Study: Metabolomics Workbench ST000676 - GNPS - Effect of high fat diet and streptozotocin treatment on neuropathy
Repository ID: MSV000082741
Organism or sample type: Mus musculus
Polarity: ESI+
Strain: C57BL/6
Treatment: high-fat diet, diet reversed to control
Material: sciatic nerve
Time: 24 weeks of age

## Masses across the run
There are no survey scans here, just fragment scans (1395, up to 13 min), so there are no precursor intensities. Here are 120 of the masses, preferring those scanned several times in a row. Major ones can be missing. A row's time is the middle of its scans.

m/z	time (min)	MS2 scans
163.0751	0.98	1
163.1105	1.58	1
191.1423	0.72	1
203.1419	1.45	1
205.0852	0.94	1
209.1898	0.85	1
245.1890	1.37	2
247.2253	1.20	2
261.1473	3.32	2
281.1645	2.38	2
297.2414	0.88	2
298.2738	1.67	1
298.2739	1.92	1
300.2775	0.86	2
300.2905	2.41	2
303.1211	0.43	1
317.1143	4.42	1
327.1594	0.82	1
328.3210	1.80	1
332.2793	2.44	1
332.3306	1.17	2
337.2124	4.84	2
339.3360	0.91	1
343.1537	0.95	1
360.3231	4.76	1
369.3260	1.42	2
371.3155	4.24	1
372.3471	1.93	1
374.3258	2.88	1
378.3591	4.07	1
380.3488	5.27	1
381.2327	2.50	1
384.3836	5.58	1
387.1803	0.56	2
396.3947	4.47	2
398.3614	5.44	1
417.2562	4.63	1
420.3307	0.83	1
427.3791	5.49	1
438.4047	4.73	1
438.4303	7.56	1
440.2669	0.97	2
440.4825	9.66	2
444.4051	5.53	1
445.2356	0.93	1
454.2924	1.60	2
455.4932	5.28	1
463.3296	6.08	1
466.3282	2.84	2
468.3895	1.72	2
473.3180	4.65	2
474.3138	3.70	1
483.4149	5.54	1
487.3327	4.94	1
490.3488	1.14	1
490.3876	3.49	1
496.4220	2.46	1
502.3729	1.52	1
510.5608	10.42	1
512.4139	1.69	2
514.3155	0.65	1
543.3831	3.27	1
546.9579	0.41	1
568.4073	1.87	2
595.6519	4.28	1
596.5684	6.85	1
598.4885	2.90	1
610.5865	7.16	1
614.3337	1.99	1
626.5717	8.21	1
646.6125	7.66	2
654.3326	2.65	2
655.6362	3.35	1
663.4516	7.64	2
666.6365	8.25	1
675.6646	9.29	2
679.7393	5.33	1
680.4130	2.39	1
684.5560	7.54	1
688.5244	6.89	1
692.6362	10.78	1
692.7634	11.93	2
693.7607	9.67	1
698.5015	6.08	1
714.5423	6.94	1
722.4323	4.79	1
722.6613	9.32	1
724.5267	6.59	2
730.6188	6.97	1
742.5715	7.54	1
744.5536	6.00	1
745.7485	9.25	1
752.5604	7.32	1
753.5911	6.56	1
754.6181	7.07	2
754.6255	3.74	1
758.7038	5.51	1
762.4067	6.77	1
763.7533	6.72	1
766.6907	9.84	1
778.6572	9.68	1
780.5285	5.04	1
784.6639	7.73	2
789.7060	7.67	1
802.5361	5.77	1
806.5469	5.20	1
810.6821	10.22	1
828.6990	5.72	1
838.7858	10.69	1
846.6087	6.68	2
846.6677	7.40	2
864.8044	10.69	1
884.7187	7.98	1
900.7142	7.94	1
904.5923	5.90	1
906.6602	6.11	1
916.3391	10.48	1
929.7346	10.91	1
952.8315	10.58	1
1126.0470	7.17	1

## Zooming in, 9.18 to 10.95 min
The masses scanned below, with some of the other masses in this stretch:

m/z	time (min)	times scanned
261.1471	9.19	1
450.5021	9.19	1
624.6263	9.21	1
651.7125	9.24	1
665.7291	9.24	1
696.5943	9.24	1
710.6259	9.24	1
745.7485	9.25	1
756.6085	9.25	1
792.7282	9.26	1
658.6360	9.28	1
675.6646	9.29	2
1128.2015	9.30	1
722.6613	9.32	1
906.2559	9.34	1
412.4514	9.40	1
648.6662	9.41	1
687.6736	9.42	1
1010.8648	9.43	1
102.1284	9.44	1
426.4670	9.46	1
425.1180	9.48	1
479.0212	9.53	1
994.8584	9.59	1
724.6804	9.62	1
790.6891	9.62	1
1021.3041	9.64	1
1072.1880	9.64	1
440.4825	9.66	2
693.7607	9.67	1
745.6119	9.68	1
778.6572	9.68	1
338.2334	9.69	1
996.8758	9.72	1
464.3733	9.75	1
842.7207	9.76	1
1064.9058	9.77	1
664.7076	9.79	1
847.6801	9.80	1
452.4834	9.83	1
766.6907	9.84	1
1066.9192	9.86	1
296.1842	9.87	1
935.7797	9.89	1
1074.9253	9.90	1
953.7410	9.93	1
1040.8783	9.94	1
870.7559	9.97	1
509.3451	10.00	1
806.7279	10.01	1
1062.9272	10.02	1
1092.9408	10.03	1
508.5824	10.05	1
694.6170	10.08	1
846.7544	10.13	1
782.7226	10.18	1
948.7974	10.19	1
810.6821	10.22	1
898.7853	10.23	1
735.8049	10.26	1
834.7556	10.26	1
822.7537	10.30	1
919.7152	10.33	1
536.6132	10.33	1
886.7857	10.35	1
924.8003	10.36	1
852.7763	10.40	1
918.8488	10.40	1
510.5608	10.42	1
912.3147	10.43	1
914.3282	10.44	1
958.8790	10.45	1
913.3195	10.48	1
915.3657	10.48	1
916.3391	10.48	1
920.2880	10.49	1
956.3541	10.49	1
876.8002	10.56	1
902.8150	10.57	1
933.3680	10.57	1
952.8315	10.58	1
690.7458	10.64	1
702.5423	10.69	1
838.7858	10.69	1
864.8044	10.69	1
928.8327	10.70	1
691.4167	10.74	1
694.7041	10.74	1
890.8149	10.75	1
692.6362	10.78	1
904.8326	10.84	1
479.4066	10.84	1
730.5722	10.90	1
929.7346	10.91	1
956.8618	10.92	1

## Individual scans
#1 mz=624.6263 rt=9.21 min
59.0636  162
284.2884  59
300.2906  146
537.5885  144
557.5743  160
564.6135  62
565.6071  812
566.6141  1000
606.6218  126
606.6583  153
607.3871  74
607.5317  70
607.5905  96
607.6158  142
Reads as inorganic or metal-containing ion. (p = 0.65)

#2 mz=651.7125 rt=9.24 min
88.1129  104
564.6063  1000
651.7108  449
Reads as inorganic or metal-containing ion. This scan alone may not settle the call. (p = 0.76)

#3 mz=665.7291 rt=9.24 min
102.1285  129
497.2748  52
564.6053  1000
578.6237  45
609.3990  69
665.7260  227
Small ions: 102.1285 C6H16N+. Candidate ion formulas, none certain: C44H93N2O+ 0.27.

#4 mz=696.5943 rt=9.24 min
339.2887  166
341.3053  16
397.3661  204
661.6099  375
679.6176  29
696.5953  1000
Best ion formula, uncertain: C45H78NO4+. This scan alone may not settle the call.

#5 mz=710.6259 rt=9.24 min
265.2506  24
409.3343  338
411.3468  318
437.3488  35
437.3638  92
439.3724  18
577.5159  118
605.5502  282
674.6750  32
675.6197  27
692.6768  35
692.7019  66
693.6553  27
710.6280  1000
Level 3: TG 40:1 | C43H80O6 | [M+NH4]+.
Peaks: m/z 710.6280 C43H84NO6+ precursor; m/z 605.5502 C39H73O4+; m/z 577.5159 C37H69O4+; m/z 437.3638 C27H49O4+; m/z 437.3488 C26H47NO4+•; m/z 411.3468 C25H47O4+

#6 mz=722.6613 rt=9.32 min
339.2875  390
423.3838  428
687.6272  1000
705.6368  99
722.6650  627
DG 18:1_24:1, C45H84O5, [M+NH4]+; diacylglycerol by its class-specific fragments. Chain lengths come from the fragments; sn-positions and double-bond positions are open.
Peaks: m/z 722.6650 C45H88NO5+ precursor; m/z 705.6368 C45H85O5+ (NH3 lost); m/z 687.6272 C45H83O4+ (H2O + NH3 lost); m/z 423.3838 C27H51O3+; m/z 339.2875 C21H39O3+

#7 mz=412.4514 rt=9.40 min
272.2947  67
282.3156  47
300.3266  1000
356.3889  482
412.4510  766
Ion formula C27H58NO+; adduct and structure open. (p = 0.99).
Peaks: m/z 412.4510 C27H58NO+ precursor; m/z 356.3889 C23H50NO+ (C4H8 lost); m/z 300.3266 C19H42NO+; m/z 282.3156 C19H40N+; m/z 272.2947 C17H38NO+

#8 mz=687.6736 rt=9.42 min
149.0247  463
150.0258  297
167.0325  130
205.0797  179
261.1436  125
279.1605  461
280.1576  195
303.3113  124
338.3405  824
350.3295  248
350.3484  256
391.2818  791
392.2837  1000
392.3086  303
Best ion formula, uncertain: C45H87N2O2+.

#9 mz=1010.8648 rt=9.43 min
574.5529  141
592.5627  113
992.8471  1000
Likely formula C60H115NO10 ([M+H]+, ion C60H116NO10+). (p = 0.97). Likely class: Sphingolipids.
Candidates for C60H115NO10 [M+H]+, with the chance of each: CCCCCCCCCCCCCC=CC(O)C(COC1OC(CO)C(O)C(O)C1OC(=O)CCCCCCCCCCCCCCC)NC(=O)C(O)CCCCCCCCCCCCCCCCCC 0.27; CCCCCCCCCCCC=CC(O)C(COC1OC(CO)C(O)C(O)C1OC(=O)CCCCCCCCCCCCCCC)NC(=O)C(O)CCCCCCCCCCCCCCCCCCCC 0.03; other 0.70
Peaks: m/z 992.8471 C60H114NO9+ (H2O lost); m/z 592.5627 C38H74NO3+; m/z 574.5529 C38H72NO2+

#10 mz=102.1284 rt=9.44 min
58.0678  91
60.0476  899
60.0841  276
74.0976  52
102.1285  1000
Best ion formula, uncertain: C6H16N+. Some main peaks are unassigned, so the spectrum may be mixed.

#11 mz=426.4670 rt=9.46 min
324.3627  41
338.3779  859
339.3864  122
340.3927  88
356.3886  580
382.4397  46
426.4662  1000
Ion formula C28H60NO+; adduct and structure open. (p = 0.98).
Peaks: m/z 426.4662 C28H60NO+ precursor; m/z 382.4397 C26H56N+ (C2H4O lost); m/z 356.3886 C23H50NO+ (C5H10 lost); m/z 340.3927 C23H50N+ (C5H10O lost); m/z 338.3779 C23H48N+ (C5H12O lost); m/z 324.3627 C22H46N+

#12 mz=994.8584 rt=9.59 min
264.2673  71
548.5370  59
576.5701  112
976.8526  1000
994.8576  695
Likely formula C60H115NO9 ([M+H]+, ion C60H116NO9+). (p = 0.91).
Candidates for C60H115NO9 [M+H]+, with the chance of each: CCCCCCCCCCCCCC=CC(O)C(COC1OC(CO)C(O)C(O)C1OC(=O)CCCCCCCCCCCCCCC)NC(=O)CCCCCCCCCCCCCCCCCCC (in silico) 0.17; CCCCCCCCCCCCCC=CC(O)C(COC1OC(COC(=O)CCCCCCCCCCCCCCC)C(O)C(O)C1O)NC(=O)CCCCCCCCCCCCCCCCCCC (in silico) 0.04; other 0.79
Peaks: m/z 994.8576 C60H116NO9+ precursor; m/z 976.8526 C60H114NO8+ (H2O lost); m/z 576.5701 C38H74NO2+; m/z 548.5370 C36H70NO2+; m/z 264.2673 C18H34N+

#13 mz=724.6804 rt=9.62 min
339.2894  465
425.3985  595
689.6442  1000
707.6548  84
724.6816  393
Likely formula C45H86O5 ([M+NH4]+, ion C45H90NO5+). (p = 1.00).
Peaks: m/z 724.6816 C45H90NO5+ precursor; m/z 707.6548 C45H87O5+ (NH3 lost); m/z 689.6442 C45H85O4+ (H2O + NH3 lost); m/z 425.3985 C27H53O3+; m/z 339.2894 C21H39O3+

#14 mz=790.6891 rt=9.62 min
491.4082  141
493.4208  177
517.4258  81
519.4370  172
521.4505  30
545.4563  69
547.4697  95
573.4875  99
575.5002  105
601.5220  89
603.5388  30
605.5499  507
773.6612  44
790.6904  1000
[M+NH4]+ of TG 46:3, C49H88O6 (rule-based lipid annotation). Only the total of carbons and double bonds is known.
Peaks: m/z 790.6904 C49H92NO6+ precursor; m/z 773.6612 C49H89O6+ (NH3 lost); m/z 605.5499 C39H73O4+; m/z 575.5002 C37H67O4+; m/z 573.4875 C37H65O4+; m/z 547.4697 C35H63O4+; m/z 545.4563 C35H61O4+; m/z 517.4258 C33H57O4+; m/z 491.4082 C31H55O4+

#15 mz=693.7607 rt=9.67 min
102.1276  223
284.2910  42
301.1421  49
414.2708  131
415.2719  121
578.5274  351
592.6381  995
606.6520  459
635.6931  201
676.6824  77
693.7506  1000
Reads as inorganic or metal-containing ion. This scan alone may not settle the call. (p = 0.57)

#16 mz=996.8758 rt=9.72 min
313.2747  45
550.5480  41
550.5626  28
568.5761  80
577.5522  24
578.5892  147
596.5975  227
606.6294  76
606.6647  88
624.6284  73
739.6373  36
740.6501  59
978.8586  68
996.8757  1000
A weak lead: HexCer 54:2;O3, C60H115NO9, [M+H]+. What was isolated is the M+2 isotope of that ion. (p = 0.51)

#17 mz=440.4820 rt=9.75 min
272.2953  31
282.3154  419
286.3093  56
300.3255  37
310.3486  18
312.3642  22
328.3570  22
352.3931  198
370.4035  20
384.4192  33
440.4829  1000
Ion formula C29H62NO+; adduct and structure open. (p = 0.98).
Peaks: m/z 440.4829 C29H62NO+ precursor; m/z 384.4192 C25H54NO+ (C4H8 lost); m/z 370.4035 C24H52NO+ (C5H10 lost); m/z 352.3931 C24H50N+ (C5H12O lost); m/z 328.3570 C21H46NO+; m/z 300.3255 C19H42NO+; m/z 286.3093 C18H40NO+; m/z 282.3154 C19H40N+; m/z 272.2953 C17H38NO+

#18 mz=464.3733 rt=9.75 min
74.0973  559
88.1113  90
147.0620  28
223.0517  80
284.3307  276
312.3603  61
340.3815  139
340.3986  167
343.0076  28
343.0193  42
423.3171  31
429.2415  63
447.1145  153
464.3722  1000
Best ion formula, uncertain: C28H50NO4+. This scan alone may not settle the call. (p = 0.73).
Peaks: m/z 464.3722 C28H50NO4+ precursor; m/z 312.3603 C21H46N+; m/z 284.3307 C19H42N+; m/z 88.1113 C5H14N+; m/z 74.0973 C4H12N+

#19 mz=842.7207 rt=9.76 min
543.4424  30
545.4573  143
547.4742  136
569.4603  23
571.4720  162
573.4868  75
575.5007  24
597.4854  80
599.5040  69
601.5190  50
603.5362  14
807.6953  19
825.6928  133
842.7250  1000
[M+NH4]+ of TG 50:5, C53H92O6 (rule-based lipid annotation). Sum composition; the individual chains are not resolved.
Peaks: m/z 842.7250 C53H96NO6+ precursor; m/z 825.6928 C53H93O6+ (NH3 lost); m/z 603.5362 C39H71O4+; m/z 601.5190 C39H69O4+; m/z 599.5040 C39H67O4+; m/z 597.4854 C39H65O4+; m/z 575.5007 C37H67O4+; m/z 573.4868 C37H65O4+; m/z 571.4720 C37H63O4+; m/z 547.4742 C35H63O4+; m/z 545.4573 C35H61O4+; m/z 543.4424 C35H59O4+

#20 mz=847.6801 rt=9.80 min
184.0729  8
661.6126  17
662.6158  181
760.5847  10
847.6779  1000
Comes out with scan 19, and the two masses fit one molecule, C53H92O6, as [M+NH4]+ there and [M+Na]+ here. The ion is then C53H92NaO6+.

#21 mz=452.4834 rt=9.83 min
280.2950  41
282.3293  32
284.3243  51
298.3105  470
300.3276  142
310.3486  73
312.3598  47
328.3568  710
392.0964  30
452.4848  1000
Candidate ion formulas, none certain: C30H62NO+ 0.68. If right, neutral C30H61NO, [M+H]+. Under C30H62NO+: fragment formulas: 328.3568 C21H46NO+, 298.3105 C19H40NO+.

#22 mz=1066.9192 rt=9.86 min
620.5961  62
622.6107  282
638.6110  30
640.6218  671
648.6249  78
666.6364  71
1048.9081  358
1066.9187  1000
Tentatively CCCCCCCCCCCC=CC(O)C(COC1OC(CO)C(O)C(O)C1OC(=O)CCCCCCCCCCCCCCC)NC(=O)C(O)CCCCCCCCCCCCCCCCCCCCCCCC or a related isomer (C64H123NO10, [M+H]+). (p = 0.52).
Peaks: m/z 1066.9187 C64H124NO10+ precursor; m/z 1048.9081 C64H122NO9+ (H2O lost); m/z 666.6364 C42H84NO4+; m/z 648.6249 C42H82NO3+; m/z 640.6218 C40H82NO4+; m/z 638.6110 C40H80NO4+; m/z 622.6107 C40H80NO3+; m/z 620.5961 C40H78NO3+

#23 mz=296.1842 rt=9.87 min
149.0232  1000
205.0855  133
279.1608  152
[M+NH4]+ of C16H22O4; probably Dibutyl phthalate, CCCCOC(=O)c1ccccc1C(=O)OCCCC or a near isomer. (p = 0.90). Likely class: Benzene and substituted derivatives.
Candidates for C16H22O4 [M+NH4]+, with the chance of each: Dibutyl phthalate, CCCCOC(=O)c1ccccc1C(=O)OCCCC 0.45; Diisobutyl phthalate, CC(C)COC(=O)c1ccccc1C(=O)OCC(C)C 0.03; other 0.52
Peaks: m/z 149.0232 C8H5O3+

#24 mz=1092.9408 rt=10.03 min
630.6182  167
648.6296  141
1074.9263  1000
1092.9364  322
Likely formula C66H125NO10 ([M+H]+, ion C66H126NO10+). (p = 0.99).
Candidates for C66H125NO10 [M+H]+, with the chance of each: CCCCCCC=CCCCCCCCCCC(=O)OC1C(OCC(NC(=O)C(O)CCCCCCCCCCCCCCCCCCCCCC)C(O)C=CCCCCCCCCCCCCC)OC(CO)C(O)C1O 0.15; other 0.85
Peaks: m/z 1092.9364 C66H126NO10+ precursor; m/z 1074.9263 C66H124NO9+ (H2O lost); m/z 648.6296 C42H82NO3+; m/z 630.6182 C42H80NO2+

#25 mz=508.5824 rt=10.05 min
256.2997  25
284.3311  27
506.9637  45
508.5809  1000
Best ion formula, uncertain: C35H74N+. (p = 0.90).
Candidates, with the chance of each: N-hexadecyl-N-methyloctadecan-1-amine, CCCCCCCCCCCCCCCCCCN(C)CCCCCCCCCCCCCCCC as [M+H]+ 0.33; heptadecyl-hexadecyl-dimethylazanium, CCCCCCCCCCCCCCCCC[N+](C)(C)CCCCCCCCCCCCCCCC as [M]+ 0.04; other 0.63
Peaks: m/z 508.5809 C35H74N+ precursor; m/z 284.3311 C19H42N+; m/z 256.2997 C17H38N+

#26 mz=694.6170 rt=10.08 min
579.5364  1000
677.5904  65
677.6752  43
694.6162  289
Reads as inorganic or metal-containing ion. (p = 0.80)

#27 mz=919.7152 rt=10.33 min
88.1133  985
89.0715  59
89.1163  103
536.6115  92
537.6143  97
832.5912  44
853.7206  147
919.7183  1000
Ion formula C57H100KO6+; adduct and structure open. Another ion of the same compound would help confirm this.

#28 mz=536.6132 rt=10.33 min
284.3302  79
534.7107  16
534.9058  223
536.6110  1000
Likely formula C37H78N ([M]+, ion C37H78N+).

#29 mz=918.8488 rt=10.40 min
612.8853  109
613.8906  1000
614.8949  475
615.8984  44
Best ion formula, uncertain: C58H112NO6+. This scan alone may not settle the call. Some main peaks are unassigned, so the spectrum may be mixed.

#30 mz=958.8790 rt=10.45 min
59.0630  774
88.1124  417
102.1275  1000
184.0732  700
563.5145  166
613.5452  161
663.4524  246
Small ions: 102.1275 C6H16N+, 88.1124 C5H14N+.

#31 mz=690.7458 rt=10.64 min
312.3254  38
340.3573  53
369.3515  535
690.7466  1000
Candidate ion formulas, none certain: C47H96NO+ 0.62. Under C47H96NO+: assigned product ions: 340.3573 C22H46NO+, 312.3254 C20H42NO+.

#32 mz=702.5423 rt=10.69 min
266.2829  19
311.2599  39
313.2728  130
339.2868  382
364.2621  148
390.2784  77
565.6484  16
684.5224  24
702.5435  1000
Ion formula C39H77NO7P+; adduct and structure open. (p = 1.00).
Peaks: m/z 702.5435 C39H77NO7P+ precursor; m/z 390.2784 C20H41NO4P+; m/z 313.2728 C19H37O3+; m/z 311.2599 C22H33N+•; m/z 266.2829 C18H36N+

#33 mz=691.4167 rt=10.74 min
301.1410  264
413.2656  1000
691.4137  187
Best ion formula, uncertain: C40H60NaO8+. (p = 0.68).
Peaks: m/z 691.4137 C40H60NaO8+ precursor; m/z 413.2656 C24H38NaO4+; m/z 301.1410 C16H22NaO4+

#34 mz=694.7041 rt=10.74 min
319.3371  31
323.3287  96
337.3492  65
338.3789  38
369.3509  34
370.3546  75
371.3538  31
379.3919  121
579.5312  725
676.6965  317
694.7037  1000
Best ion formula, uncertain: C45H92NO3+.

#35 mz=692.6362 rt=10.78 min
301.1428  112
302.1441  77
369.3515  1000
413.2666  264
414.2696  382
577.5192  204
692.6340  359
Best ion formula, uncertain: C47H82NO2+. This scan alone may not settle the call. (p = 0.89).
Peaks: m/z 692.6340 C47H82NO2+ precursor; m/z 577.5192 C40H67NO+•; m/z 369.3515 C27H45+

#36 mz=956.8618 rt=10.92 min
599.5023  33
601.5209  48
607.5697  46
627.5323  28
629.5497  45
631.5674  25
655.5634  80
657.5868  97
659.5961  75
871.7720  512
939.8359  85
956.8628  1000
Likely formula C61H110O6 ([M+NH4]+, ion C61H114NO6+). This scan alone may not settle the call. (p = 0.91).
Peaks: m/z 956.8628 C61H114NO6+ precursor; m/z 939.8359 C61H111O6+ (NH3 lost); m/z 871.7720 C56H103O6+ (C5H11N lost); m/z 659.5961 C43H79O4+; m/z 655.5634 C43H75O4+; m/z 631.5674 C41H75O4+; m/z 629.5497 C41H73O4+; m/z 627.5323 C41H71O4+; m/z 601.5209 C39H69O4+; m/z 599.5023 C39H67O4+

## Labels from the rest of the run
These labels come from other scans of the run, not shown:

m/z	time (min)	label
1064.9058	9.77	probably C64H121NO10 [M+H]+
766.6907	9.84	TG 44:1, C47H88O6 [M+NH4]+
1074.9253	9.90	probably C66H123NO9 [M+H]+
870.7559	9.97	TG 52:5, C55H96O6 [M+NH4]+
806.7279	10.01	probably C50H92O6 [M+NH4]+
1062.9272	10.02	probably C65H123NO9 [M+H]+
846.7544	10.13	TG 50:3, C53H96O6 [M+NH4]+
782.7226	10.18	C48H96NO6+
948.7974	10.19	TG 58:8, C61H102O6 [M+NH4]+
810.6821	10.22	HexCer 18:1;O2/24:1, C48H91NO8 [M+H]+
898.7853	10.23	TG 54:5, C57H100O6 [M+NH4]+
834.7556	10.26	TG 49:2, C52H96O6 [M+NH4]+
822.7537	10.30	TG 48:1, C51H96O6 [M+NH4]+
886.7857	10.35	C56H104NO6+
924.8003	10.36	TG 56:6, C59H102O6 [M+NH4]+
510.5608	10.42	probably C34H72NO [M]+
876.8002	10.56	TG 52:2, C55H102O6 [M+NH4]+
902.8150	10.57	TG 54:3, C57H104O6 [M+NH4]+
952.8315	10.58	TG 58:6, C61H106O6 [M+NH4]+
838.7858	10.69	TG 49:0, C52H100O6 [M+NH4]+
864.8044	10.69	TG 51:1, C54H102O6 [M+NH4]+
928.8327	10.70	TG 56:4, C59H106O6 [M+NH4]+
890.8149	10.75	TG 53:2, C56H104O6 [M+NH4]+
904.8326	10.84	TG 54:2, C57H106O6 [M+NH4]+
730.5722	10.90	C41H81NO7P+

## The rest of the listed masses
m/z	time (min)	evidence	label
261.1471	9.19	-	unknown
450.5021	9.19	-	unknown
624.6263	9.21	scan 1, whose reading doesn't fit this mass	unknown
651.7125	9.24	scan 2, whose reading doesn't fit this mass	unknown
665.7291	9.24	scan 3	unknown
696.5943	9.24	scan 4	tentatively C45H78NO4+
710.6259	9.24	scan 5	TG 40:1, C43H80O6 [M+NH4]+
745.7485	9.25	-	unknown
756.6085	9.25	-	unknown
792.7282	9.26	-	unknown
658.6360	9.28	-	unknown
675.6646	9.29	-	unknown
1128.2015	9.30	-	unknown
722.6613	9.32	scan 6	DG 18:1_24:1, C45H84O5 [M+NH4]+
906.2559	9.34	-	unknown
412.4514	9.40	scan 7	C27H58NO+
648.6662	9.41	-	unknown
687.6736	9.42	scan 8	tentatively C45H87N2O2+
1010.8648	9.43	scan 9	probably C60H115NO10 [M+H]+
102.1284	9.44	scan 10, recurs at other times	tentatively C6H16N+ (the spectrum may be mixed) (perhaps background, or a peak's tail)
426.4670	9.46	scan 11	C28H60NO+
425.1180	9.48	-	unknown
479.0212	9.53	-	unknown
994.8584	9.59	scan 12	probably C60H115NO9 [M+H]+
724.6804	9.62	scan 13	probably C45H86O5 [M+NH4]+
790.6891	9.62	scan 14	TG 46:3, C49H88O6 [M+NH4]+
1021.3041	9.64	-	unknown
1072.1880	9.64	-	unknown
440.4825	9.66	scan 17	C29H62NO+
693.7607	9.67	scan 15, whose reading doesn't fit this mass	unknown
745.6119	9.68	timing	probably [M+K]+ of the molecule that gives 724.6804 (C45H86O5)
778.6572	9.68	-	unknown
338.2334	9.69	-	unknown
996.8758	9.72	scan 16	perhaps an isotope peak of C60H116NO9+
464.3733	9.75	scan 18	tentatively C28H50NO4+
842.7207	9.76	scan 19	TG 50:5, C53H92O6 [M+NH4]+
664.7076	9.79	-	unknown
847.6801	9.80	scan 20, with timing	probably [M+Na]+ of the molecule that gives 842.7207 (TG 50:5)
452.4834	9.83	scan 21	unknown
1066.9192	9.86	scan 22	tentatively CCCCCCCCCCCC=CC(O)C(COC1OC(CO)C(O)C(O)C1OC(=O)CCCCCCCCCCCCCCC)NC(=O)C(O)CCCCCCCCCCCCCCCCCCCCCCCC or an isomer, C64H123NO10 [M+H]+
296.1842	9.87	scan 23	likely Dibutyl phthalate or an isomer, C16H22O4 [M+NH4]+, usually a lab contaminant
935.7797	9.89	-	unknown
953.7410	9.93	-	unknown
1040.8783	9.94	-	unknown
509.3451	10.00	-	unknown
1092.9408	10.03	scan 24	probably C66H125NO10 [M+H]+
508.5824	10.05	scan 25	tentatively C35H74N+
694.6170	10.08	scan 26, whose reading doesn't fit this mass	unknown
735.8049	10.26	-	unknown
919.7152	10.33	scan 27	probably C57H100KO6+
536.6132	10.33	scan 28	probably C37H78N [M]+
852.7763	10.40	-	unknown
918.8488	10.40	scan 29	tentatively C58H112NO6+ (the spectrum may be mixed)
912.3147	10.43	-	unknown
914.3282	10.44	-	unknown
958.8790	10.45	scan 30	unknown
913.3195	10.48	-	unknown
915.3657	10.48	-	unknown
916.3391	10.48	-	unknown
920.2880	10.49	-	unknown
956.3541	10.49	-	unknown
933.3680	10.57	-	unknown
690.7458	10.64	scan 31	unknown
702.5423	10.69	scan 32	C39H77NO7P+
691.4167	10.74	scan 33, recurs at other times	tentatively C40H60NaO8+ (perhaps background, or a peak's tail)
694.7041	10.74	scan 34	tentatively C45H92NO3+
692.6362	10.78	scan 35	tentatively C47H82NO2+
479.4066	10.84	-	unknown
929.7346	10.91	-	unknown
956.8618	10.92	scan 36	probably C61H110O6 [M+NH4]+

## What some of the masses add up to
- At 9.62 min, 2 masses probably come from one molecule, C45H86O5: 724.6804 [M+NH4]+ and 745.6119 [M+K]+.
- At 9.76 min, 2 masses probably come from one molecule, TG 50:5 (C53H92O6): 842.7207 [M+NH4]+ and 847.6801 [M+Na]+.